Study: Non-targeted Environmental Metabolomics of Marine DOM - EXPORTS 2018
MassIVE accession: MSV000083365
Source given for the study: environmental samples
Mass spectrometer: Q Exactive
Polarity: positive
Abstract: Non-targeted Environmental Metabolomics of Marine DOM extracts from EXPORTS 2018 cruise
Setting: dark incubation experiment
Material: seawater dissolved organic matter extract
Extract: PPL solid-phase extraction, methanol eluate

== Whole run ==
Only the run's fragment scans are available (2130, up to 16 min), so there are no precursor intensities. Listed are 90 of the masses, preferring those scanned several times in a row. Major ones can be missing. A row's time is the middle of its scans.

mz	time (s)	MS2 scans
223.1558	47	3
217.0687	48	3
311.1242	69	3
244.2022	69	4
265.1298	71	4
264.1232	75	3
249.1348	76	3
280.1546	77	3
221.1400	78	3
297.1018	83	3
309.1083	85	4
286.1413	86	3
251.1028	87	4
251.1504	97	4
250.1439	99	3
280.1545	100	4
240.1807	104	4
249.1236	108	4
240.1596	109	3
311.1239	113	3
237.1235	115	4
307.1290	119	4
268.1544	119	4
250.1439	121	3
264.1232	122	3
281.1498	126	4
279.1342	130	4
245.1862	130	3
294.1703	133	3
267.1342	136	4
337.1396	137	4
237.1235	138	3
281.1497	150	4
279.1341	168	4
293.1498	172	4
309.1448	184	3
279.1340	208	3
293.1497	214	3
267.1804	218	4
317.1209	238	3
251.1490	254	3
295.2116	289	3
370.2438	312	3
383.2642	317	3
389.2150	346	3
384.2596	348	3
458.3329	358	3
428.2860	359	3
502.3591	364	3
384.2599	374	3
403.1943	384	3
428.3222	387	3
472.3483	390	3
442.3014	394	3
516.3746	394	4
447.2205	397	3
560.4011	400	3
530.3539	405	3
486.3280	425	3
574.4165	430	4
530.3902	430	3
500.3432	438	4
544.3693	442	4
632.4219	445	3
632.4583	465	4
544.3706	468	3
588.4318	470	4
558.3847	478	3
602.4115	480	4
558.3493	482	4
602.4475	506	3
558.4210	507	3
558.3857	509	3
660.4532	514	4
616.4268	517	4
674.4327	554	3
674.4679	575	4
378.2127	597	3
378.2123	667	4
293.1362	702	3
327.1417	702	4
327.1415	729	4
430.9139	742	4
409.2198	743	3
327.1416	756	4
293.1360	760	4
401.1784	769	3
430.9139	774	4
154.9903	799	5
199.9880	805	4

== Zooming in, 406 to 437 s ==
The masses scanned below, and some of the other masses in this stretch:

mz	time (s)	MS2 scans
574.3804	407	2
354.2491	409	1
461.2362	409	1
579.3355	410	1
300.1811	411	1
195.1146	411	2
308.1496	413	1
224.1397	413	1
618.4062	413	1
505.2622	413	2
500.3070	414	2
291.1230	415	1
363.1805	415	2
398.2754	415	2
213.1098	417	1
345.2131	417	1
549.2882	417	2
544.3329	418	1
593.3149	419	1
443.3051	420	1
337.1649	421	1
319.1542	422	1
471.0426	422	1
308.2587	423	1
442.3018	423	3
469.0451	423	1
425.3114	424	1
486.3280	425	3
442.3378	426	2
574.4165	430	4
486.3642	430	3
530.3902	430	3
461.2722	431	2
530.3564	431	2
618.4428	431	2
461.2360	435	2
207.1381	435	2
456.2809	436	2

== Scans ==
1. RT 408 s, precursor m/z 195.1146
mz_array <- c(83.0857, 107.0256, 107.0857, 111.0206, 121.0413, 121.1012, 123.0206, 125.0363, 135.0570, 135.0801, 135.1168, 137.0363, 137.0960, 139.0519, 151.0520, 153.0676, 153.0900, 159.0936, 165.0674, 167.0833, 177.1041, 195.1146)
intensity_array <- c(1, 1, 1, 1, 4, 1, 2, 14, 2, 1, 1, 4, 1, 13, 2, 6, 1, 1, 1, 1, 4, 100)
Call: Tentatively Octylphosphonic acid, CCCCCCCCP(=O)(O)O or a related isomer (C8H19O3P, [M+H]+). Confidence 0.63. Class: Organic phosphonic acids and derivatives.
Assigned peaks: m/z 83.0857 C6H11+; m/z 107.0857 C8H11+; m/z 111.0206 C2H8O3P+ (C6H12 lost); m/z 123.0206 C3H8O3P+ (C5H12 lost); m/z 125.0363 C3H10O3P+ (C5H10 lost); m/z 137.0363 C4H10O3P+ (C4H10 lost); m/z 139.0519 C4H12O3P+ (C4H8 lost); m/z 151.0520 C5H12O3P+ (C3H8 lost); m/z 153.0676 C5H14O3P+ (C3H6 lost); m/z 167.0833 C6H16O3P+ (C2H4 lost); m/z 195.1146 precursor
Candidates for C8H19O3P [M+H]+, with the chance of each: Octylphosphonic acid, CCCCCCCCP(=O)(O)O 0.43; other 0.57

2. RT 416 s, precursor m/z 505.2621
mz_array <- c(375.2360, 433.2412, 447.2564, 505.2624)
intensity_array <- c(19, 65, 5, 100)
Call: Likely formula C22H42O11 ([M+Na]+, ion C22H42NaO11+). Confidence 0.89. Class: Carboxylic acids and derivatives.
Assigned peaks: m/z 375.2360 C17H36NaO7+ (C5H6O4 lost); m/z 433.2412 C19H38NaO9+ (C3H4O2 lost); m/z 447.2564 C20H40NaO9+ (C2H2O2 lost); m/z 505.2624 precursor
Candidates for C22H42O11 [M+Na]+, with the chance of each: C=CCOCCOCCOCCOCCOCCOCCOCCOCCOCCC(=O)O 0.46; O=C(O)CCOCCOCCOCCOCCOCCOCCOCCOC1CCCCO1 0.06; other 0.48

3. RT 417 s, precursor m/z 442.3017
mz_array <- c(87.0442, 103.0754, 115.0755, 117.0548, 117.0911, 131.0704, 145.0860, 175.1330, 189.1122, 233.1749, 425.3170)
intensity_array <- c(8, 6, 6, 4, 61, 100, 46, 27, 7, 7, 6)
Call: Tentative formulas, best first: C20H44NO9+, score 0.75. Top candidate: [M+NH4]+ of C20H40O9. If C20H44NO9+: assigned product ions: 233.1749 C12H25O4+, 189.1122 C9H17O4+, 175.1330 C9H19O3+, 145.0860 C7H13O3+, 131.0704 C6H11O3+, 117.0911 C6H13O2+, 117.0548 C5H9O3+, 115.0755 C6H11O2+, 103.0754 C5H11O2+, 87.0442 C4H7O2+.

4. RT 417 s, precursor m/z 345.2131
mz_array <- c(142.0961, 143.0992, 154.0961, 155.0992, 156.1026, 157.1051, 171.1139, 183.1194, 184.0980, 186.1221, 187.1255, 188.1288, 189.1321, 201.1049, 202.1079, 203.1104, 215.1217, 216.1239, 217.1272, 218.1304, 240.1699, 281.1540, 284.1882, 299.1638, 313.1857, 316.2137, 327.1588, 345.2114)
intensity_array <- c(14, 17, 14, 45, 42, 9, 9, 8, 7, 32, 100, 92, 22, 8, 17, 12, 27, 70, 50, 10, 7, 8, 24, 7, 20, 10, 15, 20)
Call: Neutral losses: CH4O to 313.1857.

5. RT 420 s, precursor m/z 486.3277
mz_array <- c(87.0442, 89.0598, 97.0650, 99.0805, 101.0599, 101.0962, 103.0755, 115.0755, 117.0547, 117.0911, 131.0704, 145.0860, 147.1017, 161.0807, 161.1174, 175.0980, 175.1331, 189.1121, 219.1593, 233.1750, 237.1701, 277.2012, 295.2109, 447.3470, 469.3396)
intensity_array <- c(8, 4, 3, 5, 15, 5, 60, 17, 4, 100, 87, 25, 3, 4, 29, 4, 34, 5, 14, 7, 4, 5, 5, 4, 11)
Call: Likely formula C22H44O10 ([M+NH4]+, ion C22H48NO10+). Confidence 0.75.
Assigned peaks: m/z 87.0442 C4H7O2+; m/z 99.0805 C6H11O+; m/z 101.0599 C5H9O2+; m/z 101.0962 C6H13O+; m/z 103.0755 C5H11O2+; m/z 115.0755 C6H11O2+; m/z 117.0911 C6H13O2+; m/z 131.0704 C6H11O3+; m/z 145.0860 C7H13O3+; m/z 161.1174 C8H17O3+; m/z 175.1331 C9H19O3+; m/z 189.1121 C9H17O4+; m/z 219.1593 C11H23O4+; m/z 233.1750 C12H25O4+; m/z 277.2012 C14H29O5+; m/z 295.2109 C14H31O6+ (C8H17NO4 lost)

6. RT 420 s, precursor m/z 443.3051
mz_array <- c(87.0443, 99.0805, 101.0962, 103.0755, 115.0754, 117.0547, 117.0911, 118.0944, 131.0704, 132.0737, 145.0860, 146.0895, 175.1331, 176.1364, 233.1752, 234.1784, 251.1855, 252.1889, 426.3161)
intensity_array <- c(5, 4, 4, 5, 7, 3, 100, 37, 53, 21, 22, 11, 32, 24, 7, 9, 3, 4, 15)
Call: By mass alone: 145.0860 C7H13O3+, 131.0704 C6H11O3+, 117.0911 C6H13O2+, 115.0754 C6H11O2+.

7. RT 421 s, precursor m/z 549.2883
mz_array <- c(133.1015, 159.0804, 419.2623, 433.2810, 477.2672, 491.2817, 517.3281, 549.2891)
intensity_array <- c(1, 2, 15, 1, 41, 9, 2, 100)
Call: Likely formula C24H46O12 ([M+Na]+, ion C24H46NaO12+). Another ion of the same compound would help confirm this. Confidence 0.90.
Assigned peaks: m/z 419.2623 C19H40NaO8+ (C5H6O4 lost); m/z 477.2672 C21H42NaO10+ (C3H4O2 lost); m/z 491.2817 C22H44NaO10+ (C2H2O2 lost); m/z 549.2891 precursor

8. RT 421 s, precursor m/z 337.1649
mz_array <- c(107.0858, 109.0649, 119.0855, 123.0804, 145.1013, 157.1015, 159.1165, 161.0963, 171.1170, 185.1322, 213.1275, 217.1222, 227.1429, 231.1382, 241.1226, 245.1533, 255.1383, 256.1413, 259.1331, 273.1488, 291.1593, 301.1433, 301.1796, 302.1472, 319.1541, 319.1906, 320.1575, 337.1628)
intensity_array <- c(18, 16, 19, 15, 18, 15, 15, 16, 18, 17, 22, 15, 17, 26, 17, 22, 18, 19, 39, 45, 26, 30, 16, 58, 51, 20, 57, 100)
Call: Likely formula C18H24O6 ([M+H]+, ion C18H25O6+). Confidence 0.95.
Assigned peaks: m/z 107.0858 C8H11+; m/z 109.0649 C7H9O+; m/z 119.0855 C9H11+; m/z 123.0804 C8H11O+; m/z 145.1013 C11H13+ (C7H12O6 lost); m/z 157.1015 C12H13+ (C6H12O6 lost); m/z 159.1165 C12H15+ (C6H10O6 lost); m/z 161.0963 C11H13O+ (C7H12O5 lost); m/z 171.1170 C13H15+ (C5H10O6 lost); m/z 185.1322 C14H17+ (C4H8O6 lost); m/z 213.1275 C15H17O+ (C3H8O5 lost); m/z 217.1222 C14H17O2+ (C4H8O4 lost); m/z 227.1429 C16H19O+ (C2H6O5 lost); m/z 231.1382 C15H19O2+ (C3H6O4 lost); m/z 241.1226 C16H17O2+; m/z 245.1533 C16H21O2+ (C2H4O4 lost); m/z 255.1383 C17H19O2+; m/z 259.1331 C16H19O3+ (C2H6O3 lost); m/z 273.1488 C17H21O3+ (CH2O2 + H2O lost); m/z 291.1593 C17H23O4+ (CH2O2 lost); m/z 301.1433 C18H21O4+ (2 H2O lost); m/z 319.1541 C18H23O5+ (H2O lost); m/z 337.1628 precursor

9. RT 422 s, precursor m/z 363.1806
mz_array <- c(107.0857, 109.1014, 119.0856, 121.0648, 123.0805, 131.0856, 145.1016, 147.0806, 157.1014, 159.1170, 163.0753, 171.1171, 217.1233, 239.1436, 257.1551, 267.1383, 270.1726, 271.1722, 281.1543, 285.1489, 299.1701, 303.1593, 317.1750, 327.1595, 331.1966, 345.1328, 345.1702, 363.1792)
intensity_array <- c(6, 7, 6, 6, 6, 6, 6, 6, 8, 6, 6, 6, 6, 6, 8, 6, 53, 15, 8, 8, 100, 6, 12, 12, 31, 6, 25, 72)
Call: Likely formula C20H26O6 ([M+H]+, ion C20H27O6+). Much of the strong signal is not assigned to this ion.

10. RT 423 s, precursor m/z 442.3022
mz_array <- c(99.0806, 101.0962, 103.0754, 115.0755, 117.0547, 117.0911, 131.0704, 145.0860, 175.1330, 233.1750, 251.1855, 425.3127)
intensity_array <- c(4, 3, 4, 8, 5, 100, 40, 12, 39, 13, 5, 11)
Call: Likely formula C20H40O9 ([M+NH4]+, ion C20H44NO9+). This scan alone may not settle the call. Confidence 0.74.
Assigned peaks: m/z 103.0754 C5H11O2+; m/z 115.0755 C6H11O2+; m/z 117.0547 C5H9O3+; m/z 117.0911 C6H13O2+; m/z 131.0704 C6H11O3+; m/z 145.0860 C7H13O3+; m/z 175.1330 C9H19O3+; m/z 233.1750 C12H25O4+; m/z 251.1855 C12H27O5+ (C8H17NO4 lost)

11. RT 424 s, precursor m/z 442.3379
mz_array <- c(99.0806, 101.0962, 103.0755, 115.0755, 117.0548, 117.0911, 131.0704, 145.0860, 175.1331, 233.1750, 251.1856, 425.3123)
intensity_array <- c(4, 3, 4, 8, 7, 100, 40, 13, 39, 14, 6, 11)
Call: Tentatively PPG (7), CC(O)COC(C)COC(C)COC(C)COC(C)COC(C)COC(C)CO or a related isomer (C21H44O8, [M+NH4]+). Confidence 0.67. Class: Organooxygen compounds.
Assigned peaks: m/z 99.0806 C6H11O+; m/z 103.0755 C5H11O2+; m/z 115.0755 C6H11O2+; m/z 117.0548 C5H9O3+; m/z 117.0911 C6H13O2+; m/z 131.0704 C6H11O3+; m/z 145.0860 C7H13O3+; m/z 175.1331 C9H19O3+; m/z 233.1750 C12H25O4+; m/z 251.1856 C12H27O5+ (C9H21NO3 lost); m/z 425.3123 C21H45O8+ (NH3 lost)
Candidates for C21H44O8 [M+NH4]+, with the chance of each: PPG (7), CC(O)COC(C)COC(C)COC(C)COC(C)COC(C)COC(C)CO 0.41; OCCCOCCCOCCCOCCCOCCCOCCCOCCCO 0.16; other 0.43

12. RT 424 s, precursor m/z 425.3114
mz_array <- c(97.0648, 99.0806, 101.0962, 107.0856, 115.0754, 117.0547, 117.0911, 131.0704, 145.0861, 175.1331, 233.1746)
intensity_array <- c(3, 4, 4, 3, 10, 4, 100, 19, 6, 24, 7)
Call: Appears at about the same time as scan 11, and the two masses fit one molecule, C21H44O8, as [M+NH4]+ there and [M+H]+ here. [M+H]+ of C21H44O8; best candidate, uncertain: PPG (7), CC(O)COC(C)COC(C)COC(C)COC(C)COC(C)COC(C)CO. Confidence 0.64. Class: Organooxygen compounds.
Assigned peaks: m/z 115.0754 C6H11O2+; m/z 117.0911 C6H13O2+; m/z 131.0704 C6H11O3+; m/z 145.0861 C7H13O3+; m/z 175.1331 C9H19O3+; m/z 233.1746 C12H25O4+ (C9H20O4 lost)
Candidates for C21H44O8 [M+H]+, with the chance of each: PPG (7), CC(O)COC(C)COC(C)COC(C)COC(C)COC(C)COC(C)CO 0.64; other 0.36

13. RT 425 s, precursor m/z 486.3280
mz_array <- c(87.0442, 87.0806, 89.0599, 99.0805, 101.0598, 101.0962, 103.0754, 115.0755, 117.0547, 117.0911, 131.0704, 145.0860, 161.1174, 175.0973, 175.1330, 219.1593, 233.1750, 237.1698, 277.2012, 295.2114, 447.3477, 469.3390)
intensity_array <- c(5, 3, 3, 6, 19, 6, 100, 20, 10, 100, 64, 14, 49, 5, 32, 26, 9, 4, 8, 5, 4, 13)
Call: Likely formula C22H44O10 ([M+NH4]+, ion C22H48NO10+). Confidence 0.75.
Assigned peaks: m/z 87.0442 C4H7O2+; m/z 99.0805 C6H11O+; m/z 101.0598 C5H9O2+; m/z 101.0962 C6H13O+; m/z 103.0754 C5H11O2+; m/z 115.0755 C6H11O2+; m/z 117.0547 C5H9O3+; m/z 117.0911 C6H13O2+; m/z 131.0704 C6H11O3+; m/z 145.0860 C7H13O3+; m/z 161.1174 C8H17O3+; m/z 175.0973 C8H15O4+; m/z 175.1330 C9H19O3+; m/z 219.1593 C11H23O4+; m/z 233.1750 C12H25O4+; m/z 237.1698 C11H25O5+; m/z 277.2012 C14H29O5+; m/z 295.2114 C14H31O6+ (C8H17NO4 lost)

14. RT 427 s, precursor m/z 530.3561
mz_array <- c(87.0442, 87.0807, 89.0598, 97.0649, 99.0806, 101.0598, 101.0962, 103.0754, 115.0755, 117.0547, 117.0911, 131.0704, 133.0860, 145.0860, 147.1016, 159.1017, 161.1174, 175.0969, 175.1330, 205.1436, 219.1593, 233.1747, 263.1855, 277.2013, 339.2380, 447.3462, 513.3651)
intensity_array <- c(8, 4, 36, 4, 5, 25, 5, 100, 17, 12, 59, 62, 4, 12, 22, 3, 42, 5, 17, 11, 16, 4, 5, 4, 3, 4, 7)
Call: By mass alone: 161.1174 C8H17O3+, 147.1016 C7H15O3+, 145.0860 C7H13O3+, 131.0704 C6H11O3+, 117.0911 C6H13O2+, 117.0547 C5H9O3+, 115.0755 C6H11O2+, 103.0754 C5H11O2+, 101.0598 C5H9O2+, 89.0598 C4H9O2+, 87.0442 C4H7O2+.

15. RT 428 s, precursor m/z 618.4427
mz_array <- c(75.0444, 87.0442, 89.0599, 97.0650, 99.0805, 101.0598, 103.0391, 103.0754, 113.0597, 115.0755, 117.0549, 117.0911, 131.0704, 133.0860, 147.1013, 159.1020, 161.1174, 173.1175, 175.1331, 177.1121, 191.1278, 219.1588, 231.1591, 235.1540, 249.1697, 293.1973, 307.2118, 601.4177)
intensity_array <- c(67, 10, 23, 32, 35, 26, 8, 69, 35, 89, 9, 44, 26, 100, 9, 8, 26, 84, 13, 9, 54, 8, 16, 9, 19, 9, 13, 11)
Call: Ion formula probably C29H64NO12+. Confidence 0.53.
Assigned peaks: m/z 75.0444 C3H7O2+; m/z 87.0442 C4H7O2+; m/z 89.0599 C4H9O2+; m/z 97.0650 C6H9O+; m/z 99.0805 C6H11O+; m/z 101.0598 C5H9O2+; m/z 103.0391 C4H7O3+; m/z 103.0754 C5H11O2+; m/z 113.0597 C6H9O2+; m/z 115.0755 C6H11O2+; m/z 117.0549 C5H9O3+; m/z 117.0911 C6H13O2+; m/z 131.0704 C6H11O3+; m/z 133.0860 C6H13O3+; m/z 147.1013 C7H15O3+; m/z 159.1020 C8H15O3+; m/z 161.1174 C8H17O3+; m/z 173.1175 C9H17O3+; m/z 175.1331 C9H19O3+; m/z 177.1121 C8H17O4+; m/z 191.1278 C9H19O4+; m/z 219.1588 C11H23O4+; m/z 231.1591 C12H23O4+; m/z 235.1540 C11H23O5+; m/z 249.1697 C12H25O5+; m/z 307.2118 C15H31O6+; m/z 601.4177 C29H61O12+ (NH3 lost)

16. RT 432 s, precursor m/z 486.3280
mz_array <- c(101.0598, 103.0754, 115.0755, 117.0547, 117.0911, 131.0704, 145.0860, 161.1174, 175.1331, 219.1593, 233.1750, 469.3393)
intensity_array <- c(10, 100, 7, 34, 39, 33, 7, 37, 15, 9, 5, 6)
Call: Likely formula C22H44O10 ([M+NH4]+, ion C22H48NO10+). Confidence 0.75.
Assigned peaks: m/z 101.0598 C5H9O2+; m/z 103.0754 C5H11O2+; m/z 115.0755 C6H11O2+; m/z 117.0547 C5H9O3+; m/z 117.0911 C6H13O2+; m/z 131.0704 C6H11O3+; m/z 145.0860 C7H13O3+; m/z 161.1174 C8H17O3+; m/z 175.1331 C9H19O3+; m/z 219.1593 C11H23O4+; m/z 233.1750 C12H25O4+

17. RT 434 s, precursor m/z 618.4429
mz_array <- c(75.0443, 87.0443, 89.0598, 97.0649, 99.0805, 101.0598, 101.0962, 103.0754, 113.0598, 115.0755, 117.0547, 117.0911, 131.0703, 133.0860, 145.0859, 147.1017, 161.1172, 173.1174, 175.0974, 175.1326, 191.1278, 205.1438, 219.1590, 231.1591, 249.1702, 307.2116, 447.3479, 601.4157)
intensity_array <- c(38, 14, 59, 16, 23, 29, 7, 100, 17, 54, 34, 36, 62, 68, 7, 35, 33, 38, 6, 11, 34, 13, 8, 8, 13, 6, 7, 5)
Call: Likely formula C29H60O12 ([M+NH4]+, ion C29H64NO12+). Confidence 0.80. Class: Organooxygen compounds.
Assigned peaks: m/z 75.0443 C3H7O2+; m/z 87.0443 C4H7O2+; m/z 89.0598 C4H9O2+; m/z 97.0649 C6H9O+; m/z 99.0805 C6H11O+; m/z 101.0598 C5H9O2+; m/z 101.0962 C6H13O+; m/z 103.0754 C5H11O2+; m/z 113.0598 C6H9O2+; m/z 115.0755 C6H11O2+; m/z 117.0547 C5H9O3+; m/z 117.0911 C6H13O2+; m/z 131.0703 C6H11O3+; m/z 133.0860 C6H13O3+; m/z 145.0859 C7H13O3+; m/z 147.1017 C7H15O3+; m/z 161.1172 C8H17O3+; m/z 173.1174 C9H17O3+; m/z 175.0974 C8H15O4+; m/z 175.1326 C9H19O3+; m/z 191.1278 C9H19O4+; m/z 205.1438 C10H21O4+; m/z 219.1590 C11H23O4+; m/z 231.1591 C12H23O4+; m/z 249.1702 C12H25O5+; m/z 307.2116 C15H31O6+; m/z 601.4157 C29H61O12+ (NH3 lost)

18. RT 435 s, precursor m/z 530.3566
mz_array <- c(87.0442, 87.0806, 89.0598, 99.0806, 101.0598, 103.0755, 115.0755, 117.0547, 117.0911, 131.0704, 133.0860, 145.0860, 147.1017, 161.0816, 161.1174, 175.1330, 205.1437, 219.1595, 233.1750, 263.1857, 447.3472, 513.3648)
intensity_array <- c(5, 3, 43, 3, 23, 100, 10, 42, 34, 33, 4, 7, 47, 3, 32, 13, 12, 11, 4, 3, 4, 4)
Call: Tentative formulas, best first: C28H49N3NaO5+, score 0.09. By mass alone: 161.1174 C8H17O3+, 147.1017 C7H15O3+, 145.0860 C7H13O3+, 131.0704 C6H11O3+, 117.0911 C6H13O2+, 117.0547 C5H9O3+, 115.0755 C6H11O2+, 103.0755 C5H11O2+, 101.0598 C5H9O2+, 89.0598 C4H9O2+.

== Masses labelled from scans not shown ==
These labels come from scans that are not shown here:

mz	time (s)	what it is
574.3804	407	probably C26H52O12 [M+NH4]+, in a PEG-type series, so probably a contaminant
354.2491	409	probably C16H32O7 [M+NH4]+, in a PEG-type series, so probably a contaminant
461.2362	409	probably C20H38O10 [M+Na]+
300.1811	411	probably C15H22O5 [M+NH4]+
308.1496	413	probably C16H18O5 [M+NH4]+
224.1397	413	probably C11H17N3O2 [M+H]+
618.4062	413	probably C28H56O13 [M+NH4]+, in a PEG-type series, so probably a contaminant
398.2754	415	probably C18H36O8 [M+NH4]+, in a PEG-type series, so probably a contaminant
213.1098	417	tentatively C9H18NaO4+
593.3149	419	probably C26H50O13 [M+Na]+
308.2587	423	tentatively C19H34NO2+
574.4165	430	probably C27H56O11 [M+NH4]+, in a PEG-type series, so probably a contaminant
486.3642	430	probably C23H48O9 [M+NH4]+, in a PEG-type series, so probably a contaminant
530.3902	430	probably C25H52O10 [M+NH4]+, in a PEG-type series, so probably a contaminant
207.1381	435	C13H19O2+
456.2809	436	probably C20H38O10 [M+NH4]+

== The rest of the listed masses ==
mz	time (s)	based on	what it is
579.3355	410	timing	probably [M+Na]+ of the molecule that gives 574.3804 (C26H52O12), in a PEG-type series, so probably a contaminant
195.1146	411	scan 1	tentatively Octylphosphonic acid or an isomer, C8H19O3P [M+H]+, usually a lab contaminant
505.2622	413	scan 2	probably C22H42O11 [M+Na]+
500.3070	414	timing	probably [M+NH4]+ of the molecule that gives 505.2622 (C22H42O11)
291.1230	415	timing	probably [M+H]+ of the molecule that gives 308.1496 (C16H18O5)
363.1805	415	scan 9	probably C20H26O6 [M+H]+ (the spectrum may be mixed)
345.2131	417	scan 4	unlabelled
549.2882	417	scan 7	probably C24H46O12 [M+Na]+
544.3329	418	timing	probably [M+NH4]+ of the molecule that gives 549.2882 (C24H46O12)
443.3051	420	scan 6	unlabelled
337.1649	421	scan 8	probably C18H24O6 [M+H]+
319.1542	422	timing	probably [M+H-H2O]+ of the molecule that gives 337.1649 (C18H24O6)
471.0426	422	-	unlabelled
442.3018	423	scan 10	probably C20H40O9 [M+NH4]+, in a PEG-type series, so probably a contaminant
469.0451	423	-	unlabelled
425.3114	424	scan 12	tentatively PPG (7), C21H44O8 [M+H]+, usually a lab contaminant
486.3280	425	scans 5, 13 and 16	probably C22H44O10 [M+NH4]+, in a PEG-type series, so probably a contaminant
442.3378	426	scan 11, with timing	probably [M+NH4]+ of the molecule that gives 425.3114 (tentatively PPG (7)), usually a lab contaminant
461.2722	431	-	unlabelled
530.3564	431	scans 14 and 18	unlabelled
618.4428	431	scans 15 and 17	probably C29H60O12 [M+NH4]+, in a PEG-type series, so probably a contaminant
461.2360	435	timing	probably [M+Na]+ of the molecule that gives 456.2809 (C20H38O10)

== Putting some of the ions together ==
- At 407 s, 2 masses probably come from one molecule, C26H52O12, in a PEG-type series, so probably a contaminant: 574.3804 [M+NH4]+ and 579.3355 [M+Na]+.
- At 413 s, 2 masses probably come from one molecule, C16H18O5: 308.1496 [M+NH4]+ and 291.1230 [M+H]+.
- At 413 s, 2 masses probably come from one molecule, C22H42O11: 505.2622 [M+Na]+ and 500.3070 [M+NH4]+.
- At 417 s, 2 masses probably come from one molecule, C24H46O12: 549.2882 [M+Na]+ and 544.3329 [M+NH4]+.
- At 421 s, 2 masses probably come from one molecule, C18H24O6: 337.1649 [M+H]+ and 319.1542 [M+H-H2O]+.
- At 424 s, 2 masses probably come from one molecule, tentatively PPG (7) (C21H44O8), usually a lab contaminant: 425.3114 [M+H]+ and 442.3378 [M+NH4]+.
- At 436 s, 2 masses probably come from one molecule, C20H38O10: 456.2809 [M+NH4]+ and 461.2360 [M+Na]+.